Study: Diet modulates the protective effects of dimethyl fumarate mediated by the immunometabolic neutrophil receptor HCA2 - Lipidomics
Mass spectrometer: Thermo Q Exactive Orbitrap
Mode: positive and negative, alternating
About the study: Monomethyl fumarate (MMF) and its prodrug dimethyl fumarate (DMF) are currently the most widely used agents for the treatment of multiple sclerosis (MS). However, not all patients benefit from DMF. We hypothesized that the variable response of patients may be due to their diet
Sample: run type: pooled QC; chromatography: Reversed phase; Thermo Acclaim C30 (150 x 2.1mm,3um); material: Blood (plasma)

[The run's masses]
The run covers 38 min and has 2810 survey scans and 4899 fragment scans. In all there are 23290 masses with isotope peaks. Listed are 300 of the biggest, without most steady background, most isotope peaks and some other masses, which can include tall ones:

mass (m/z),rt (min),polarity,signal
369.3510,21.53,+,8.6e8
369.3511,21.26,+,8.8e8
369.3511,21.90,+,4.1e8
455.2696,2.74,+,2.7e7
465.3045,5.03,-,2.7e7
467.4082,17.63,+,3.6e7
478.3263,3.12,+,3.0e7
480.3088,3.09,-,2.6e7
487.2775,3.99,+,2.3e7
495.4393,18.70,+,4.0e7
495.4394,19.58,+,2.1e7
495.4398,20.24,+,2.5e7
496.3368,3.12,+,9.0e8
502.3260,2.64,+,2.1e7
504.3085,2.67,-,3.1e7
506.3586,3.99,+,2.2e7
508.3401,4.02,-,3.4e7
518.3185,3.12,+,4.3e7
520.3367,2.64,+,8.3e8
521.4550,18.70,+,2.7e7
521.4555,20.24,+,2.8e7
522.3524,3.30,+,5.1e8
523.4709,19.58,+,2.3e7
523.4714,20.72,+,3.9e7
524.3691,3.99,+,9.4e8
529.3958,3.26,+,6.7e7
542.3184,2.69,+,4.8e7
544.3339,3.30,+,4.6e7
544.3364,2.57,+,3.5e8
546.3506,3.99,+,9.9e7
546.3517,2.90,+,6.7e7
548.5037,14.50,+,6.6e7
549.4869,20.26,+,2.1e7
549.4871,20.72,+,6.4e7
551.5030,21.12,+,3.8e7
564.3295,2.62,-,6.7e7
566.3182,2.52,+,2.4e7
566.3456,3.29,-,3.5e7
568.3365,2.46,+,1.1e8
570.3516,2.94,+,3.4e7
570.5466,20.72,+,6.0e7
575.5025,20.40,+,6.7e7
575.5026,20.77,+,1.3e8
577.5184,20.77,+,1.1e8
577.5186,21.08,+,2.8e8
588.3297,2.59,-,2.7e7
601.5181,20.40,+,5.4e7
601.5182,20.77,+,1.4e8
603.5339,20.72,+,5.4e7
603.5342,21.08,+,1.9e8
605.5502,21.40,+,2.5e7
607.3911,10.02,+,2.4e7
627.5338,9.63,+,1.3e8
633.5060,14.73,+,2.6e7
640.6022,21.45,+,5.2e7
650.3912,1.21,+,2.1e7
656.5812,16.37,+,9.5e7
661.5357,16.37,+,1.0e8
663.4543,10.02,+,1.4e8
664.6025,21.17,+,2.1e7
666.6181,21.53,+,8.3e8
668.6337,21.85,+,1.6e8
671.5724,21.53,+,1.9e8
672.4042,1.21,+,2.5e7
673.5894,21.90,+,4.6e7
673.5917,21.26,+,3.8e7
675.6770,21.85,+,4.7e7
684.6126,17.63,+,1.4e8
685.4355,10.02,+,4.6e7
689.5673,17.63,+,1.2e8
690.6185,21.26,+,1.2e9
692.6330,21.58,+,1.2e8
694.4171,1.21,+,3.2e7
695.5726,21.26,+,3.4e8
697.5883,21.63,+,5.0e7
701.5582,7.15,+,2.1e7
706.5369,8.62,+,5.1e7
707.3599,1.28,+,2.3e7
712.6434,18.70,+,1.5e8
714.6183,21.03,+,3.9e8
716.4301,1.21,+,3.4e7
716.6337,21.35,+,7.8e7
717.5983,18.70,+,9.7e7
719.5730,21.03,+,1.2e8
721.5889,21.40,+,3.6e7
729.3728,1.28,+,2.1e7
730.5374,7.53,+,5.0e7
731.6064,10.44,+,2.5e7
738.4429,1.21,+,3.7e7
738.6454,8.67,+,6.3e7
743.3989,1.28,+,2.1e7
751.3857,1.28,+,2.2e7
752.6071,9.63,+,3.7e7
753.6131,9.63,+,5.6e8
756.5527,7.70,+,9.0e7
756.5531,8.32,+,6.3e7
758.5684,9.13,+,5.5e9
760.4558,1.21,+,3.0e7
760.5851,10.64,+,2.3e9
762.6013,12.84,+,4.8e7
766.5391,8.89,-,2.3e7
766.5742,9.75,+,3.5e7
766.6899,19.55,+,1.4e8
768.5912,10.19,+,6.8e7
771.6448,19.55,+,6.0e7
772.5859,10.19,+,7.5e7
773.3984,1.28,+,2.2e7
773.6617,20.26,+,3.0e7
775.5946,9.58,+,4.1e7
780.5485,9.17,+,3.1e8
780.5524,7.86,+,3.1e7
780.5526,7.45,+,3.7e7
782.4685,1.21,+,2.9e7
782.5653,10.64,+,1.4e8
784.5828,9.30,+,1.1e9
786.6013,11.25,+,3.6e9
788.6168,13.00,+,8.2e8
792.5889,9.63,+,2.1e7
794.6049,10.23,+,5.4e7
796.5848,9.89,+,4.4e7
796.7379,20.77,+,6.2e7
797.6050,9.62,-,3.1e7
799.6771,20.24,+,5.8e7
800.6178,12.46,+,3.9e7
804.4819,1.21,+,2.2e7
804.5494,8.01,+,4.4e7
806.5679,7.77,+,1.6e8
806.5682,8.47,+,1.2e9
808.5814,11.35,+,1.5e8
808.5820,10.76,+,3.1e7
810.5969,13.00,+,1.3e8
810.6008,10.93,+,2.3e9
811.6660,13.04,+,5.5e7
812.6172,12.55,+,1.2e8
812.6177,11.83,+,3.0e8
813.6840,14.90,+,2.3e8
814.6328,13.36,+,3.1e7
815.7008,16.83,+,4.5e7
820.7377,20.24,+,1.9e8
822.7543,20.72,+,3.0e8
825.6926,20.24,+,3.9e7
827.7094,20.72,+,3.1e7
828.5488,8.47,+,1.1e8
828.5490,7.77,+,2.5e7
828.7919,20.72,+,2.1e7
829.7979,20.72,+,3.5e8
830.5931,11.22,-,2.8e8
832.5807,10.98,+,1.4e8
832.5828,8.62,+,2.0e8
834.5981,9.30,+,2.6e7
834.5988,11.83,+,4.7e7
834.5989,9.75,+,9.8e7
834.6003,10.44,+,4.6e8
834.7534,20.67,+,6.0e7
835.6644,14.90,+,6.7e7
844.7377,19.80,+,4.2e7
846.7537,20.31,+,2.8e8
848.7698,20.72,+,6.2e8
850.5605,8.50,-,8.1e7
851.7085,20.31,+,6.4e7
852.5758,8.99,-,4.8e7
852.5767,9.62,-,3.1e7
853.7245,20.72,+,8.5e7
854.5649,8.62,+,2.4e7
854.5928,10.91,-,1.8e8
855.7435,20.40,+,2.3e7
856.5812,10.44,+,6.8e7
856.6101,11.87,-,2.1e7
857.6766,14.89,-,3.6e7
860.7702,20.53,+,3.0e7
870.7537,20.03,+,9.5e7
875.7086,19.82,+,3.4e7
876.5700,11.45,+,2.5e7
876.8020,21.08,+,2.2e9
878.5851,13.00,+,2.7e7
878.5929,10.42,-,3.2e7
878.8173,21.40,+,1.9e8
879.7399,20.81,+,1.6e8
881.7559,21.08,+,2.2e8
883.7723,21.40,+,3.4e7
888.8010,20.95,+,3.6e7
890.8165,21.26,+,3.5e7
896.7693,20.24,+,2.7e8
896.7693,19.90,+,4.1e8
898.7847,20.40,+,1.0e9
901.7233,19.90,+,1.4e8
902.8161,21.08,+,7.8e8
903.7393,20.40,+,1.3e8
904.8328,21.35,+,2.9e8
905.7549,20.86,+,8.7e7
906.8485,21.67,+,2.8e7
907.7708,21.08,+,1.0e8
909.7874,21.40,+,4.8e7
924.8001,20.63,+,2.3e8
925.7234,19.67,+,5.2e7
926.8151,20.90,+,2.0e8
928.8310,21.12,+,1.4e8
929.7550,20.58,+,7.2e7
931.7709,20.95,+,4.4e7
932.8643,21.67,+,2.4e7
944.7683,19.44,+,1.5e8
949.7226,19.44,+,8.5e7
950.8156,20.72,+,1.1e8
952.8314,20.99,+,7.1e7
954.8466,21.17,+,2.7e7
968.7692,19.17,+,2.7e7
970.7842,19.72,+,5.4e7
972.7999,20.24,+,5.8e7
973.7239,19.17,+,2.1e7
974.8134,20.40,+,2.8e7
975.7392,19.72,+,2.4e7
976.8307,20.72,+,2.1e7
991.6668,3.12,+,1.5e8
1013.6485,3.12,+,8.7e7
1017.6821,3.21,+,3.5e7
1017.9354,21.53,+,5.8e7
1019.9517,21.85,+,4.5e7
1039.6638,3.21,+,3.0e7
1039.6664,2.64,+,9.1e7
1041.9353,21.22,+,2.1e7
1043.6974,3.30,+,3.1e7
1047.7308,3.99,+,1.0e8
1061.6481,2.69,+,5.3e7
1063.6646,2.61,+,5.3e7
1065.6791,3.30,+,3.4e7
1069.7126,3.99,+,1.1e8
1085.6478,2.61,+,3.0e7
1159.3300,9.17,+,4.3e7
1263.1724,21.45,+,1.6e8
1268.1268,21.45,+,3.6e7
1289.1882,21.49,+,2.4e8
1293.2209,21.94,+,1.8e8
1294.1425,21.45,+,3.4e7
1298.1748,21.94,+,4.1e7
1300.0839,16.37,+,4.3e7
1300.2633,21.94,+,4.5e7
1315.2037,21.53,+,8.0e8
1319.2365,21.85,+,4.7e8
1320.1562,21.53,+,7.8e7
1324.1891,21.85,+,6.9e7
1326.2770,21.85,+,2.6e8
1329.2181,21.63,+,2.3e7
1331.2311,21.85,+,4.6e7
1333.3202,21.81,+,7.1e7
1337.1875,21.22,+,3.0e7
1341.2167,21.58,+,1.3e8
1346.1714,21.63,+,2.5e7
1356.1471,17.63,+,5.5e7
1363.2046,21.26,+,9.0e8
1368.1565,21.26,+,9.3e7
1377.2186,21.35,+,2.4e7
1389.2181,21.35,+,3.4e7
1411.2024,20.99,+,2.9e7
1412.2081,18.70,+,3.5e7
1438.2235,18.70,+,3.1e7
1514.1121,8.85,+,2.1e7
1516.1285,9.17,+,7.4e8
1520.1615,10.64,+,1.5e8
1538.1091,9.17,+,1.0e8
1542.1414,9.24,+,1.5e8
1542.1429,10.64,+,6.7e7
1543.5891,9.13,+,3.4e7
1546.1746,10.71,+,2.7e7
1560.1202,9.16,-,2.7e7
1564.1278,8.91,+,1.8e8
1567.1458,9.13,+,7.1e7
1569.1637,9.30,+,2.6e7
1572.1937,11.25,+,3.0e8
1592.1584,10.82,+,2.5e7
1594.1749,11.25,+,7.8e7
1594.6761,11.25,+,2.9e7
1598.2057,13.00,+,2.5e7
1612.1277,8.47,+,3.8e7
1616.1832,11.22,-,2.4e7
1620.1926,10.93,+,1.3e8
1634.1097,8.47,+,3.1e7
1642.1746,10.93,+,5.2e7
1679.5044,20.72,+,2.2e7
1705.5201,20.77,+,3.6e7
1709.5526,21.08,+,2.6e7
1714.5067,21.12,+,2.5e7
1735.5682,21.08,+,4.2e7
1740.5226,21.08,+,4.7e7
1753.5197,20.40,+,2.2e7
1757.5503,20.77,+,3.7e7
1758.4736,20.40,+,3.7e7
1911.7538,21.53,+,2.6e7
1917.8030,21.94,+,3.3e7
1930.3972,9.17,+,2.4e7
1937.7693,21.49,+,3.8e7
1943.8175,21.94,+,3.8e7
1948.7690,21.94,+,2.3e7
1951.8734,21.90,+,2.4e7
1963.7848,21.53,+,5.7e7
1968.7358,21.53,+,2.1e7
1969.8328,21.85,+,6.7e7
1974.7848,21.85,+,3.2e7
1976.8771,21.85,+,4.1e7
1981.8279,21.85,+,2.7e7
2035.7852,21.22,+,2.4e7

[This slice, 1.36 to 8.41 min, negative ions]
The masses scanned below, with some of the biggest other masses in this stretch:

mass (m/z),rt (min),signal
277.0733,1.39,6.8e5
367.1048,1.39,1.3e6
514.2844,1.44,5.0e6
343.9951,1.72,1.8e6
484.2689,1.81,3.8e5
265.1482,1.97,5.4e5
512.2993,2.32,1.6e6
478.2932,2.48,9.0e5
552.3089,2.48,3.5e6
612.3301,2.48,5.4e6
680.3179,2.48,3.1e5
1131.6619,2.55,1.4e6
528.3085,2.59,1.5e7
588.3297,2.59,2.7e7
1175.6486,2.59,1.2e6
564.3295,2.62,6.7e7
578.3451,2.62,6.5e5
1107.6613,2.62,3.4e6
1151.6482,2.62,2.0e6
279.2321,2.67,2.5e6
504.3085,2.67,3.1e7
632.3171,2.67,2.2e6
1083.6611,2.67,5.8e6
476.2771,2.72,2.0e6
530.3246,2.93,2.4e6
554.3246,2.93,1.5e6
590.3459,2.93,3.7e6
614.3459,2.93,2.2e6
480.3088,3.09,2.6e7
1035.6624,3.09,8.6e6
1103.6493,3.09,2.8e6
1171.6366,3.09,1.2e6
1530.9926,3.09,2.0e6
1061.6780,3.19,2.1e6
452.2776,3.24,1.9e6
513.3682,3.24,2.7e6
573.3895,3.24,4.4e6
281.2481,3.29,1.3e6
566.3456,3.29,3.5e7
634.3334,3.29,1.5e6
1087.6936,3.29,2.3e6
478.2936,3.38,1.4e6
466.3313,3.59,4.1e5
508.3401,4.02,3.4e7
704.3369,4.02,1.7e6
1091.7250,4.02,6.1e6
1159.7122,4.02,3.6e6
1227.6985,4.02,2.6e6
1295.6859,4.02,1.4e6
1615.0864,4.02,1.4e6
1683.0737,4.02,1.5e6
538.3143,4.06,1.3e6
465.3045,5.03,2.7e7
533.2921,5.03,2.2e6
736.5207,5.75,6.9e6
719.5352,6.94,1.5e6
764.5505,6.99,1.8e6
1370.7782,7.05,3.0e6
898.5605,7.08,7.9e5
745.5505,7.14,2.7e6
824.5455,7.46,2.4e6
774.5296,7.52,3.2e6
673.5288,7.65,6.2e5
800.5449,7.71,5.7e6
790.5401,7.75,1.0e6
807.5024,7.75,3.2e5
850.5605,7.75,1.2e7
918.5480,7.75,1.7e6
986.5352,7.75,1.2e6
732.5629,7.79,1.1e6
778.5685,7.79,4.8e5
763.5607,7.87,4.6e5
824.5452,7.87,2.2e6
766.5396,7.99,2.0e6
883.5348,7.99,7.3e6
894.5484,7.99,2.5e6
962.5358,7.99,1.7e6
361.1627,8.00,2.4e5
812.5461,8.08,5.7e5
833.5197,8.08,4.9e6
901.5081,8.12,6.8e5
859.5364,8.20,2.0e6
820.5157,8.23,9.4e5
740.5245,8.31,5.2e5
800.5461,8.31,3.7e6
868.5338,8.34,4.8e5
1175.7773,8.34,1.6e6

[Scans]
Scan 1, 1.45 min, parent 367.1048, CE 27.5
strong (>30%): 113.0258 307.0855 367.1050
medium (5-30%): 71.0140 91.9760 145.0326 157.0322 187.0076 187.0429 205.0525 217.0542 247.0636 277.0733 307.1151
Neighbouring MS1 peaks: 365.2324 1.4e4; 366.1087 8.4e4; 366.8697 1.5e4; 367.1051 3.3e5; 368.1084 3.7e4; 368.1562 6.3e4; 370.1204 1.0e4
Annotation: Precursor loses C2H4O2 to 307.0855, C6H10O5 to 205.0525, C6H12O6 to 187.0429. Candidate ion formulas, none certain: C14H23O9S- 0.09. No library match.

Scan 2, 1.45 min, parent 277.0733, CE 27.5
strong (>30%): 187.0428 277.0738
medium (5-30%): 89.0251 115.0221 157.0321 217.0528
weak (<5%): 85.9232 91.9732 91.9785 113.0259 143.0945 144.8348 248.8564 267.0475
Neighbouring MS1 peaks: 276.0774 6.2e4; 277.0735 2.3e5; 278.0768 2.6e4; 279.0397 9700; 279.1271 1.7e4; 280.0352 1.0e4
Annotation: Precursor loses C2H4O2 to 217.0528, C6H10O5 to 115.0221. No formula scored well. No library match.

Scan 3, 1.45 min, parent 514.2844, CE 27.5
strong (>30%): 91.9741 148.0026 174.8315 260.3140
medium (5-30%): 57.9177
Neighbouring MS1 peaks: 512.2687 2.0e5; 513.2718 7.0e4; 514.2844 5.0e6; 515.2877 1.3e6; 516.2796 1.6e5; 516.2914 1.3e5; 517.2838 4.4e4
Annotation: Ion formula probably C26H44NO7S-.
Ranked candidates for C26H45NO7S [M-H]-: Taurocholic acid, CC(CCC(=O)NCCS(=O)(=O)O)C1CCC2C3C(O)CC4CC(O)CCC4(C)C3CC(O)C12C, p=32%; other, p=68%

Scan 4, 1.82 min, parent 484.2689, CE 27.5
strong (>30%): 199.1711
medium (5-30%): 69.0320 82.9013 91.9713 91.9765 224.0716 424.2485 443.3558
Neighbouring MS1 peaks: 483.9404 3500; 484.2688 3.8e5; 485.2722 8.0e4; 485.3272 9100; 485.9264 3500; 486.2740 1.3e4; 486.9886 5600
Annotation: lysophosphatidylcholine; LPC 12:0; C20H42NO7P; [M+HCOO]-. The spectrum gives chain length, not branching or attachment site.
Annotated peaks: 424.2485 C19H39NO7P-; 199.1711 C12H23O2-

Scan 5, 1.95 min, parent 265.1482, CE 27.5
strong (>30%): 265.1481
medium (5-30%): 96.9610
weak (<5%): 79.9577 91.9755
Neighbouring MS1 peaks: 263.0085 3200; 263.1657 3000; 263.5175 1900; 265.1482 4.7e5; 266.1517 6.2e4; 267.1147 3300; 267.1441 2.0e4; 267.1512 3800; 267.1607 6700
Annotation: Ion C12H25O4S-, likely [M-H]- of C12H26O4S; structure open. Class: Organic sulfuric acids and derivatives.
Annotated peaks: 265.1481 C12H25O4S- (precursor); 96.9610 HO4S-
Ranked candidates for C12H26O4S [M-H]-: dodecan-5-yl hydrogen sulfate, CCCCCCCC(CCCC)OS(=O)(=O)O, p=11%; Dodecyl sulfate, CCCCCCCCCCCCOS(=O)(=O)O, p=8%; dodecan-6-yl hydrogen sulfate, CCCCCCC(CCCCC)OS(=O)(=O)O, p=7%; dodecan-4-yl hydrogen sulfate, CCCCCCCCC(CCC)OS(=O)(=O)O, p=6%; 2-methylundecyl hydrogen sulfate, CCCCCCCCCC(C)COS(=O)(=O)O, p=5%; other, p=63%

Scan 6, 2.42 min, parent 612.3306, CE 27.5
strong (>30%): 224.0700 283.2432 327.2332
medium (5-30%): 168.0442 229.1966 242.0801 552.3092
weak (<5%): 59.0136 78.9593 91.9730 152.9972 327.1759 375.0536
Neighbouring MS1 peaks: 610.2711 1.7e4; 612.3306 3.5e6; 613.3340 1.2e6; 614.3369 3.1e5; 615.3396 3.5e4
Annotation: LPC 22:6, C30H50NO7P, [M+HCOO]-; lysophosphatidylcholine by its class-specific fragments.
Annotated peaks: 552.3092 C29H47NO7P-; 283.2432 C21H31-; 242.0801 C7H17NO6P-; 229.1966 C17H25-; 224.0700 C7H15NO5P-; 168.0442 C4H11NO4P-; 152.9972 C3H6O5P-

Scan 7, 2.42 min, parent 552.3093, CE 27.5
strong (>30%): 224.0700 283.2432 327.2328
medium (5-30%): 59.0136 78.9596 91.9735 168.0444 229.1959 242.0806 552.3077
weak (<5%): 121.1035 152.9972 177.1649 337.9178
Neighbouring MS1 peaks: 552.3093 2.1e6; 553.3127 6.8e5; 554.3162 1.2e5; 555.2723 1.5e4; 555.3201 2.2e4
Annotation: Appears at about the same time as scan 6, which has this ion among its fragments, so it may be a piece formed before the scan. Going by this scan only: Composition C29H47NO7P-; not identified further. Class: Glycerophospholipids.
Annotated peaks: 552.3077 C29H47NO7P- (precursor); 283.2432 C21H31-; 242.0806 C7H17NO6P-; 229.1959 C17H25-; 224.0700 C7H15NO5P-; 168.0444 C4H11NO4P-; 152.9972 C3H6O5P-; 121.1035 C9H13-; 78.9596 O3P-; 59.0136 C2H3O2-

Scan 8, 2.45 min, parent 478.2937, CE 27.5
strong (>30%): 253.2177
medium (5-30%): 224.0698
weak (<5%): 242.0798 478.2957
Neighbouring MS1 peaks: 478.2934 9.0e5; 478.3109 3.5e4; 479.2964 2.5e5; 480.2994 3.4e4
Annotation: Ion C23H45NO7P-, likely [M-H]- of C23H46NO7P; structure open. Class: Glycerophospholipids.
Annotated peaks: 478.2957 C23H45NO7P- (precursor); 253.2177 C16H29O2-; 224.0698 C7H15NO5P-
Ranked candidates for C23H46NO7P [M-H]-: CCCCCCC=CCCCCCCCC(=O)OCC(O)COP(=O)(O)OCCN(C)C (in silico), p=15%; other, p=85%

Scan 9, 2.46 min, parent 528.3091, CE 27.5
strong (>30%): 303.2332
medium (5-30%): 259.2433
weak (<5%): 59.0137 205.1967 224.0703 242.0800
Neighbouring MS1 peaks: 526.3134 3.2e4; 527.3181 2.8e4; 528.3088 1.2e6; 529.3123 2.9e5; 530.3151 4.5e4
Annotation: Ion C27H47NO7P-, likely [M-H]- of C27H48NO7P; structure open. Class: Glycerophospholipids.
Annotated peaks: 303.2332 C20H31O2-; 259.2433 C19H31-; 242.0800 C7H17NO6P-; 224.0703 C7H15NO5P-

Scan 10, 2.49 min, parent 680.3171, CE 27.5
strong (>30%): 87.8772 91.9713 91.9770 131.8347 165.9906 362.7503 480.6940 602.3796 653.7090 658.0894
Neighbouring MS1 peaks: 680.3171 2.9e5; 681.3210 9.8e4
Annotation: Comes out with scan 6, and the two masses fit one molecule, C30H50NO7P, as [M+HCOO]- there and [M+HCOO+HCOONa]- here. So this ion is probably C32H52NNaO11P-.

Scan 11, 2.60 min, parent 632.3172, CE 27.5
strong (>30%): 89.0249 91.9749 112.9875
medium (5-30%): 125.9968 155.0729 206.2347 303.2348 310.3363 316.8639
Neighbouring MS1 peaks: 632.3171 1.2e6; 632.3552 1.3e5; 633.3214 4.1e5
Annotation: Composition C28H52NNaO11P-; not identified further. Another ion of the same compound would help confirm this.
Annotated peaks: 303.2348 C20H31O2-; 155.0729 C8H11O3-; 112.9875 C4HO4-; 89.0249 C3H5O3-

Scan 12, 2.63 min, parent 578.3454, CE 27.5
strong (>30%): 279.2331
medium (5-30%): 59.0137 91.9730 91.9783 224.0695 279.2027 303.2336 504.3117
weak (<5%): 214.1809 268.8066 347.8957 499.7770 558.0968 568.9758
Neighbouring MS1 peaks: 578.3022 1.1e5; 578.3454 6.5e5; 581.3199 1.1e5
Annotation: Likely the lipid LPC 18:2 (C26H50NO7P, [M+CH3COO]-).
Annotated peaks: 504.3117 C25H47NO7P-; 303.2336 C20H31O2-; 279.2331 C18H31O2-; 224.0695 C7H15NO5P-; 59.0137 C2H3O2-

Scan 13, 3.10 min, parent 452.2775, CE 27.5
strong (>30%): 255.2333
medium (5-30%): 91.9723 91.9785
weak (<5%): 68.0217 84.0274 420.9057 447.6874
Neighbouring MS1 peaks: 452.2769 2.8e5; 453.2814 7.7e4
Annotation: Likely the lipid LPE 16:0 (C21H44NO7P, [M-H]-).
Annotated peaks: 255.2333 C16H31O2-

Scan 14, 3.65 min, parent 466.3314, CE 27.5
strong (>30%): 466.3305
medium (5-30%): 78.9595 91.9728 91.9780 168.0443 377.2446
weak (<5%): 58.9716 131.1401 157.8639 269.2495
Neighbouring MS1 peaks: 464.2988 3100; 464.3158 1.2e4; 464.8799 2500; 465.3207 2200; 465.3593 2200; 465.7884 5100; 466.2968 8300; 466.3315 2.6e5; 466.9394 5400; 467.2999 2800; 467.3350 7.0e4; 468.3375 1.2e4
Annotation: Ion formula probably C23H49NO6P-. Another ion of the same compound would help confirm this.
Annotated peaks: 466.3305 C23H49NO6P- (precursor); 377.2446 C19H38O5P-; 269.2495 C17H33O2-; 168.0443 C4H11NO4P-; 78.9595 O3P-

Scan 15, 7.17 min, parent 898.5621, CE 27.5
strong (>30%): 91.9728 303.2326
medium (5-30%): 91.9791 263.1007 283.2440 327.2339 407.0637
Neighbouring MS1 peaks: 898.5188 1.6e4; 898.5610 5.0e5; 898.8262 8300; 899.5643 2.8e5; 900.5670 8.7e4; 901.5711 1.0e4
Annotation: Likely the lipid PC 42:10 (C50H80NO8P, [M+HCOO]-).
Annotated peaks: 303.2326 C20H31O2-; 283.2440 C21H31-

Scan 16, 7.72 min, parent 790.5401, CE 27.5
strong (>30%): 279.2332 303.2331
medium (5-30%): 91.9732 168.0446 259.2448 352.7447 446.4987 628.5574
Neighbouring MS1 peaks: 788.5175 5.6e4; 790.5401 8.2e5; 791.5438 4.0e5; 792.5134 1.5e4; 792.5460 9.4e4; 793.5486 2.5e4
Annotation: Ion C45H77NO8P-, likely [M-H]- of C45H78NO8P; structure open. Class: Glycerophospholipids.
Annotated peaks: 303.2331 C20H31O2-; 279.2332 C18H31O2-; 259.2448 C19H31-; 168.0446 C4H11NO4P-

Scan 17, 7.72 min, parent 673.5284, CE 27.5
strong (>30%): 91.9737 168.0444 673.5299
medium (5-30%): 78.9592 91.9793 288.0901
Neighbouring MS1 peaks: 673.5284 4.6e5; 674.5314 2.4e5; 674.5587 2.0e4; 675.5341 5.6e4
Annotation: Ion C37H74N2O6P-, likely [M-H]- of C37H75N2O6P; structure open.
Annotated peaks: 673.5299 C37H74N2O6P- (precursor); 168.0444 C4H11NO4P-; 78.9592 O3P-

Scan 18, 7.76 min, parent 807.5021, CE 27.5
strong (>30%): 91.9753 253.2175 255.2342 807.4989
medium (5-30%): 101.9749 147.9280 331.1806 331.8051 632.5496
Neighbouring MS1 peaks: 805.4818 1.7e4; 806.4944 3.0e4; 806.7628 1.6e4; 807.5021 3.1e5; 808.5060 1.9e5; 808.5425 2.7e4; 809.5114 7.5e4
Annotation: Tentatively the lipid PI 32:1 (C41H77O13P, [M-H]-). A better scan would help confirm this.
Annotated peaks: 807.4989 C41H76O13P- (precursor); 255.2342 C16H31O2-; 253.2175 C16H29O2-

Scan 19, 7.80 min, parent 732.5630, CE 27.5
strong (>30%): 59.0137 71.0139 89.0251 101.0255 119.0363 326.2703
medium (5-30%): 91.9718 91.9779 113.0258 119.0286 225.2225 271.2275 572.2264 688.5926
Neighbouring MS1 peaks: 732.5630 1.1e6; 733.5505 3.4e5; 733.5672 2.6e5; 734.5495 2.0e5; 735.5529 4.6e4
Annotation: Likely the lipid HexCer 34:0;O4 (C40H79NO10, [M-H]-).
Annotated peaks: 326.2703 C19H36NO3-; 271.2275 C16H31O3-; 225.2225 C15H29O-; 119.0363 C4H7O4-; 113.0258 C5H5O3-; 101.0255 C4H5O3-; 89.0251 C3H5O3-; 71.0139 C3H3O2-; 59.0137 C2H3O2-

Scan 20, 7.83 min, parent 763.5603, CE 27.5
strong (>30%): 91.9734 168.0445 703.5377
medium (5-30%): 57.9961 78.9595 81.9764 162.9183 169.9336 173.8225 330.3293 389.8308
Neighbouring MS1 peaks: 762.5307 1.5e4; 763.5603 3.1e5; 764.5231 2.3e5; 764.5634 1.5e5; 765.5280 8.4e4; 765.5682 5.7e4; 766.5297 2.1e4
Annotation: Ion C40H80N2O9P-, likely [M+HCOO]- of C39H79N2O7P; structure open.
Annotated peaks: 703.5377 C38H76N2O7P-; 168.0445 C4H11NO4P-; 78.9595 O3P-

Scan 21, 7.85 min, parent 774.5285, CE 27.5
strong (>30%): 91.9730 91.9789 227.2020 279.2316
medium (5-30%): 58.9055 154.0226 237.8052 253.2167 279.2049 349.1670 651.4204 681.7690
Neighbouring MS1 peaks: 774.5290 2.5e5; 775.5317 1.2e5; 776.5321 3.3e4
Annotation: Ion formula probably C41H77NO10P-. A better scan would help confirm this.

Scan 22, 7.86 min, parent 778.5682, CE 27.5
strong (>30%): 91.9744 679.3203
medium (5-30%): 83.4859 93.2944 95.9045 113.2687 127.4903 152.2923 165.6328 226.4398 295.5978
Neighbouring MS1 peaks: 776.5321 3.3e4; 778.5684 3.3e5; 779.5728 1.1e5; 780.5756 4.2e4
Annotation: Elutes with scan 19, and the two masses fit one molecule, C40H79NO10, as [M-H]- there and [M+HCOO]- here. The ion is then C41H80NO12-.

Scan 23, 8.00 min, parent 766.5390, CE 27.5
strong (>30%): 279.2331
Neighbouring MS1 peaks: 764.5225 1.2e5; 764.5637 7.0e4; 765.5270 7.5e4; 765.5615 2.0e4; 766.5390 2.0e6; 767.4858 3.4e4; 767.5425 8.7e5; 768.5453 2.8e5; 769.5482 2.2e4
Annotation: Ion C43H77NO8P-, likely [M-H]- of C43H78NO8P; structure open. Class: Glycerophospholipids.
Annotated peaks: 279.2331 C18H31O2-
Ranked candidates: CCCCCC=CCC=CCCCCCCCC(=O)OCC(COP(=O)(O)OCCN(C)C)OC(=O)CCCCCCCC=CCC=CCCCCC as [M-H]-, p=20%; CCCCCC=CCC=CCCCCCCCC(=O)OCC(OC(=O)CCCCCCCC=CCC=CCCCCC)OP(=O)(O)OCC[N+](C)(C)C as [M-H]-, p=4%; other, p=76%

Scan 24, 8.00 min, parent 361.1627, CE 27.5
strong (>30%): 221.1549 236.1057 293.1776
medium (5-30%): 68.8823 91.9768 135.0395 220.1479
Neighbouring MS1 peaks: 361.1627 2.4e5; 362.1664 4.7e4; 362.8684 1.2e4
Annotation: Ion C18H26NaO6-, likely [M-H+HCOONa]- of C17H26O4; structure open. Another ion of the same compound would help confirm this.
Annotated peaks: 293.1776 C17H25O4-; 221.1549 C14H21O2-; 220.1479 C14H20O2-•

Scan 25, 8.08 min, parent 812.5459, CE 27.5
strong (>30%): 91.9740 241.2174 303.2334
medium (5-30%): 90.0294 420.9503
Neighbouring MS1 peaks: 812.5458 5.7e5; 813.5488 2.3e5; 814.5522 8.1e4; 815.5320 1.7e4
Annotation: Ion formula probably C44H79NO10P-. Class: Glycerophospholipids.
Annotated peaks: 303.2334 C20H31O2-; 241.2174 C15H29O2-

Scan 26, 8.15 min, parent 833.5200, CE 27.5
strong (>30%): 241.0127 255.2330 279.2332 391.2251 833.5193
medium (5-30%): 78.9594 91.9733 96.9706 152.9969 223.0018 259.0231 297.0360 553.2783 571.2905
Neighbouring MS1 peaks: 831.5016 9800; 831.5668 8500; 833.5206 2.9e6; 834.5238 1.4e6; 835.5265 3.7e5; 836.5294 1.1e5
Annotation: phosphatidylinositol; PI 16:0_18:2; C43H79O13P; [M-H]-.
Annotated peaks: 833.5193 C43H78O13P- (precursor); 571.2905 C25H48O12P-; 553.2783 C25H46O11P-; 391.2251 C19H36O6P-; 279.2332 C18H31O2-; 259.0231 C6H12O9P-; 255.2330 C16H31O2-; 241.0127 C6H10O8P-; 223.0018 C6H8O7P-; 152.9969 C3H6O5P-; 96.9706 H2O4P-; 78.9594 O3P-

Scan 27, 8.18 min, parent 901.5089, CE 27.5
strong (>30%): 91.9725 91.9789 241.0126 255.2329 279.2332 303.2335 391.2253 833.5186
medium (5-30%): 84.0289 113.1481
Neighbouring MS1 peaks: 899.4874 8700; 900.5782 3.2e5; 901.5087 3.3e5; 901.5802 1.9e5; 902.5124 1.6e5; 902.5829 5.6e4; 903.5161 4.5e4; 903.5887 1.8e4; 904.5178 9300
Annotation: Appears at about the same time as scan 26, and together they fit one molecule, C43H79O13P, as [M-H]- there and [M-H+HCOONa]- here. Likely the lipid PI 34:2 (C43H79O13P, [M-H+HCOONa]-). Another ion of the same compound would help confirm this.
Annotated peaks: 255.2329 C16H31O2-

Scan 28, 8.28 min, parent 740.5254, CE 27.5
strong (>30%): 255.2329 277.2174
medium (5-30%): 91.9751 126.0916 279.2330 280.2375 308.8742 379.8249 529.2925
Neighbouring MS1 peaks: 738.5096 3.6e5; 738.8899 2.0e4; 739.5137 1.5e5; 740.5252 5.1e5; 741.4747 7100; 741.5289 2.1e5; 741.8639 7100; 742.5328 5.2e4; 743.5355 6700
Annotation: Ion C41H75NO8P-, likely [M-H]- of C41H76NO8P; structure open. Class: Glycerophospholipids.
Annotated peaks: 529.2925 C27H46O8P-; 279.2330 C18H31O2-; 277.2174 C18H29O2-; 255.2329 C16H31O2-
Ranked candidates for C41H76NO8P [M-H]-: CCC=CCC=CCC=CCCCCCCCC(=O)OCC(COP(=O)(O)OCCN(C)C)OC(=O)CCCCCCCCCCCCCCC, p=18%; CCC=CCC=CCC=CCCCCCCCC(=O)OC(COC(=O)CCCCCCCCCCCCCCC)COP(=O)(O)OCCN(C)C, p=8%; other, p=74%

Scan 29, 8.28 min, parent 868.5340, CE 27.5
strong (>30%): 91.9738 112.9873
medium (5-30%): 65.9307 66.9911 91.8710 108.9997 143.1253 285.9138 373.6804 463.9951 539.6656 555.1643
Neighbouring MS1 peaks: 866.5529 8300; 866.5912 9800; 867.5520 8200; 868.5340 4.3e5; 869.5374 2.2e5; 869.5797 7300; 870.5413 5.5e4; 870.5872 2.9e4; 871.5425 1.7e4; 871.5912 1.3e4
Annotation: Ion formula probably C44H80NNaO12P-. Another ion of the same compound would help confirm this.

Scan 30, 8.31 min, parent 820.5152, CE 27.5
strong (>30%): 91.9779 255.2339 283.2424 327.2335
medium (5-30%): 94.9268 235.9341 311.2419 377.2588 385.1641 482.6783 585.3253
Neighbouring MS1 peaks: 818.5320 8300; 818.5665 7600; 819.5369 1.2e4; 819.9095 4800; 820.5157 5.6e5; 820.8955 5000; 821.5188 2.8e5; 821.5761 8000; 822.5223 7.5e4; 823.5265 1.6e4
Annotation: Ion C45H75NO10P-, likely [M-H]- of C45H76NO10P; structure open. Class: Glycerophospholipids.
Annotated peaks: 377.2588 C22H35NO4-•; 283.2424 C21H31-; 255.2339 C16H31O2-

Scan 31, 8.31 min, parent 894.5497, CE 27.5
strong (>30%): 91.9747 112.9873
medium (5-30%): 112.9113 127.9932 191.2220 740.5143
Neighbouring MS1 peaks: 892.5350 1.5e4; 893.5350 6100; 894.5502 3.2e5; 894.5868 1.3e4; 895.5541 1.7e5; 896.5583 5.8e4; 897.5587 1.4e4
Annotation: Ion formula probably C48H81NO12P-.
Annotated peaks: 112.9873 C4HO4-

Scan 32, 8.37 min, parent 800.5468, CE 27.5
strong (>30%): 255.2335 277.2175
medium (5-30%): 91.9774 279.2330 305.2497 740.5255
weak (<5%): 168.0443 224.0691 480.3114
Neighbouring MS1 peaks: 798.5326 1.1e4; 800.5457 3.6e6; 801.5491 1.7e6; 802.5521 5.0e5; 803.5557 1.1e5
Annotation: phosphatidylcholine; PC 16:0_18:3; C42H78NO8P; [M+HCOO]-.
Annotated peaks: 740.5255 C41H75NO8P-; 480.3114 C23H47NO7P-; 305.2497 C20H33O2-; 279.2330 C18H31O2-; 277.2175 C18H29O2-; 255.2335 C16H31O2-

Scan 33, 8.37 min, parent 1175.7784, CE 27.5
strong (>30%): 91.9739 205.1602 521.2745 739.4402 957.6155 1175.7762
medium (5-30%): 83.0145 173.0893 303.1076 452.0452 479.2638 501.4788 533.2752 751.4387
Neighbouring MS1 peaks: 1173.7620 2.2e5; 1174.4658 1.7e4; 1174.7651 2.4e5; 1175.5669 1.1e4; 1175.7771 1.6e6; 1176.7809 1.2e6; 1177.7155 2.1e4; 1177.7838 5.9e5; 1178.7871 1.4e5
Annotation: No formula scored well. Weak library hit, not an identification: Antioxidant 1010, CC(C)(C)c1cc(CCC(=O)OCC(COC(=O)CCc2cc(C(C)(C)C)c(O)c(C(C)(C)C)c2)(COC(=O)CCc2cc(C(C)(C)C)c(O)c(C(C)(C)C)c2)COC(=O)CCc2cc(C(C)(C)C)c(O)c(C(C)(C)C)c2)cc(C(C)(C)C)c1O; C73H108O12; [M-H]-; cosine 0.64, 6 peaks.

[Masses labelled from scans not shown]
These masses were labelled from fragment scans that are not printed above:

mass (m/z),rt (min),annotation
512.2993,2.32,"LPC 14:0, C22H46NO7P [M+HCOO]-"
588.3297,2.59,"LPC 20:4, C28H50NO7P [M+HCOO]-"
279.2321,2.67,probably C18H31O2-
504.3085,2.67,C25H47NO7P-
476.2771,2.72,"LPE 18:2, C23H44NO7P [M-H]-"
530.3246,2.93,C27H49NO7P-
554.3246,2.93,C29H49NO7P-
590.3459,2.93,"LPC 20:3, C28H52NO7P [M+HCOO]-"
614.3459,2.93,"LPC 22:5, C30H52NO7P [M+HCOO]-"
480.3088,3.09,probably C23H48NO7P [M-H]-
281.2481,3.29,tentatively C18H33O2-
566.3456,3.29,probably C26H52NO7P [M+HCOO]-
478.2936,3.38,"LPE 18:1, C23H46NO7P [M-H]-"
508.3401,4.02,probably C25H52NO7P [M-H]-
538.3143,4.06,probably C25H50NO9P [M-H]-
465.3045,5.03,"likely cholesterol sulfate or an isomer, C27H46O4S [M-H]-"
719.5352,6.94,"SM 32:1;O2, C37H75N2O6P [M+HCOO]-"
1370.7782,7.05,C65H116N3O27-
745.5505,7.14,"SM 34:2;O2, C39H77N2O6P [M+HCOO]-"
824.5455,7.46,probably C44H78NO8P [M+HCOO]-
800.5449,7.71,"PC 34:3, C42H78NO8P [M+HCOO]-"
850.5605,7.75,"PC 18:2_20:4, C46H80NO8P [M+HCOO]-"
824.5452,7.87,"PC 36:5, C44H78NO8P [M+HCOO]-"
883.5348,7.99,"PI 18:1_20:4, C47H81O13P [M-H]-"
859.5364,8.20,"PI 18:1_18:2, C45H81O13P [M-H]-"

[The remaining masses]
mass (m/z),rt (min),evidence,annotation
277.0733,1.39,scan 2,unassigned
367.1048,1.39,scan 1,unassigned
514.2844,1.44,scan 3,tentatively C26H44NO7S-
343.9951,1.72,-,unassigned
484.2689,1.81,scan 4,"LPC 12:0, C20H42NO7P [M+HCOO]-"
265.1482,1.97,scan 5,probably C12H26O4S [M-H]-
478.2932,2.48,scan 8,probably C23H46NO7P [M-H]-
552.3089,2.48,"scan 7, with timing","C29H47NO7P-, probably an in-source fragment of the molecule that gives 612.3301 (LPC 22:6)"
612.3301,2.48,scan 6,"LPC 22:6, C30H50NO7P [M+HCOO]-"
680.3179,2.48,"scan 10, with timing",probably [M+HCOO+HCOONa]- of the molecule that gives 612.3301 (LPC 22:6)
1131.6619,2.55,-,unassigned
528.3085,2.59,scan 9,probably C27H48NO7P [M-H]-
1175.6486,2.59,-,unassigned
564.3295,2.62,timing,probably [M+HCOO]- of the molecule that gives 578.3451 (likely LPC 18:2)
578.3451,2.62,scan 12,"likely LPC 18:2, C26H50NO7P [M+CH3COO]-"
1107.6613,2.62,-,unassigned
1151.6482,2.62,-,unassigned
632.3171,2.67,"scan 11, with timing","probably C28H52NNaO11P-, though it may just be [M+CF3COO]- of the molecule that gives 578.3451 (likely LPC 18:2)"
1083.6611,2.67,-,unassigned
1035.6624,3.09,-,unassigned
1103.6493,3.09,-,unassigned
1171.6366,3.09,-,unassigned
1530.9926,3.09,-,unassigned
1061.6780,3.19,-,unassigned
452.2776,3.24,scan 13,"likely LPE 16:0, C21H44NO7P [M-H]-"
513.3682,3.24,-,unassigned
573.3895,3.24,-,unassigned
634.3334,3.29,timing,probably [M+HCOO+HCOONa]- of the molecule that gives 566.3456 (C26H52NO7P)
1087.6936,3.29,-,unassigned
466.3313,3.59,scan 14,tentatively C23H49NO6P-
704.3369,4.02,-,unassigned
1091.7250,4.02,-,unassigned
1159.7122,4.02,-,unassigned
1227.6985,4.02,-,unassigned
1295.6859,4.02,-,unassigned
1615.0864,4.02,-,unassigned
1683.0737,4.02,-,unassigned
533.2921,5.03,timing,probably [M-H+HCOONa]- of the molecule that gives 465.3045 (likely cholesterol sulfate or an isomer)
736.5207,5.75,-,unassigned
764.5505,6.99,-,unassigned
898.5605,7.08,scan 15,"likely PC 42:10, C50H80NO8P [M+HCOO]-"
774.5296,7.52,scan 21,tentatively C41H77NO10P-
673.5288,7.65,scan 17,probably C37H75N2O6P [M-H]-
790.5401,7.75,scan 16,probably C45H78NO8P [M-H]-
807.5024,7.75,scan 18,"tentatively PI 32:1, C41H77O13P [M-H]-"
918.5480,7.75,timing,probably [M+HCOO+HCOONa]- of the molecule that gives 850.5605 (PC 18:2_20:4)
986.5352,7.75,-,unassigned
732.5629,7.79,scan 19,"likely HexCer 34:0;O4, C40H79NO10 [M-H]-"
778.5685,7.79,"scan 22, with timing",probably [M+HCOO]- of the molecule that gives 732.5629 (likely HexCer 34:0;O4)
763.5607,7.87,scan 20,probably C39H79N2O7P [M+HCOO]-
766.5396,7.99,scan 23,probably C43H78NO8P [M-H]-
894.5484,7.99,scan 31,tentatively C48H81NO12P-
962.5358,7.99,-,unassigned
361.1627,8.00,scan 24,probably C17H26O4 [M-H+HCOONa]-
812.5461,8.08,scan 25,tentatively C44H79NO10P-
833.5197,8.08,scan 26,"PI 16:0_18:2, C43H79O13P [M-H]-"
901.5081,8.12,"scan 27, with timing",probably [M-H+HCOONa]- of the molecule that gives 833.5197 (PI 16:0_18:2)
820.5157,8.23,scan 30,probably C45H76NO10P [M-H]-
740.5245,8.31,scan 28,probably C41H76NO8P [M-H]-
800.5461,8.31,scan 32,"PC 16:0_18:3, C42H78NO8P [M+HCOO]-"
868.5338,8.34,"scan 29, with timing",probably [M+HCOO+HCOONa]- of the molecule that gives 800.5461 (PC 16:0_18:3)
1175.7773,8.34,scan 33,unassigned

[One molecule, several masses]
- At 2.48 min, 3 masses probably come from one molecule, LPC 22:6 (C30H50NO7P): 612.3301 [M+HCOO]-, 680.3179 [M+HCOO+HCOONa]- and 552.3089 fragment.
- At 2.62 min, 2 masses probably come from one molecule, likely LPC 18:2 (C26H50NO7P): 578.3451 [M+CH3COO]- and 564.3295 [M+HCOO]-.
- At 3.29 min, 2 masses probably come from one molecule, C26H52NO7P: 566.3456 [M+HCOO]- and 634.3334 [M+HCOO+HCOONa]-.
- At 5.03 min, 2 masses probably come from one molecule, likely cholesterol sulfate or an isomer (C27H46O4S): 465.3045 [M-H]- and 533.2921 [M-H+HCOONa]-.
- At 7.75 min, 2 masses probably come from one molecule, PC 18:2_20:4 (C46H80NO8P): 850.5605 [M+HCOO]- and 918.5480 [M+HCOO+HCOONa]-.
- At 7.79 min, 2 masses probably come from one molecule, likely HexCer 34:0;O4 (C40H79NO10): 732.5629 [M-H]- and 778.5685 [M+HCOO]-.
- At 8.08 min, 2 masses probably come from one molecule, PI 16:0_18:2 (C43H79O13P): 833.5197 [M-H]- and 901.5081 [M-H+HCOONa]-.
- At 8.31 min, 2 masses probably come from one molecule, PC 16:0_18:3 (C42H78NO8P): 800.5461 [M+HCOO]- and 868.5338 [M+HCOO+HCOONa]-.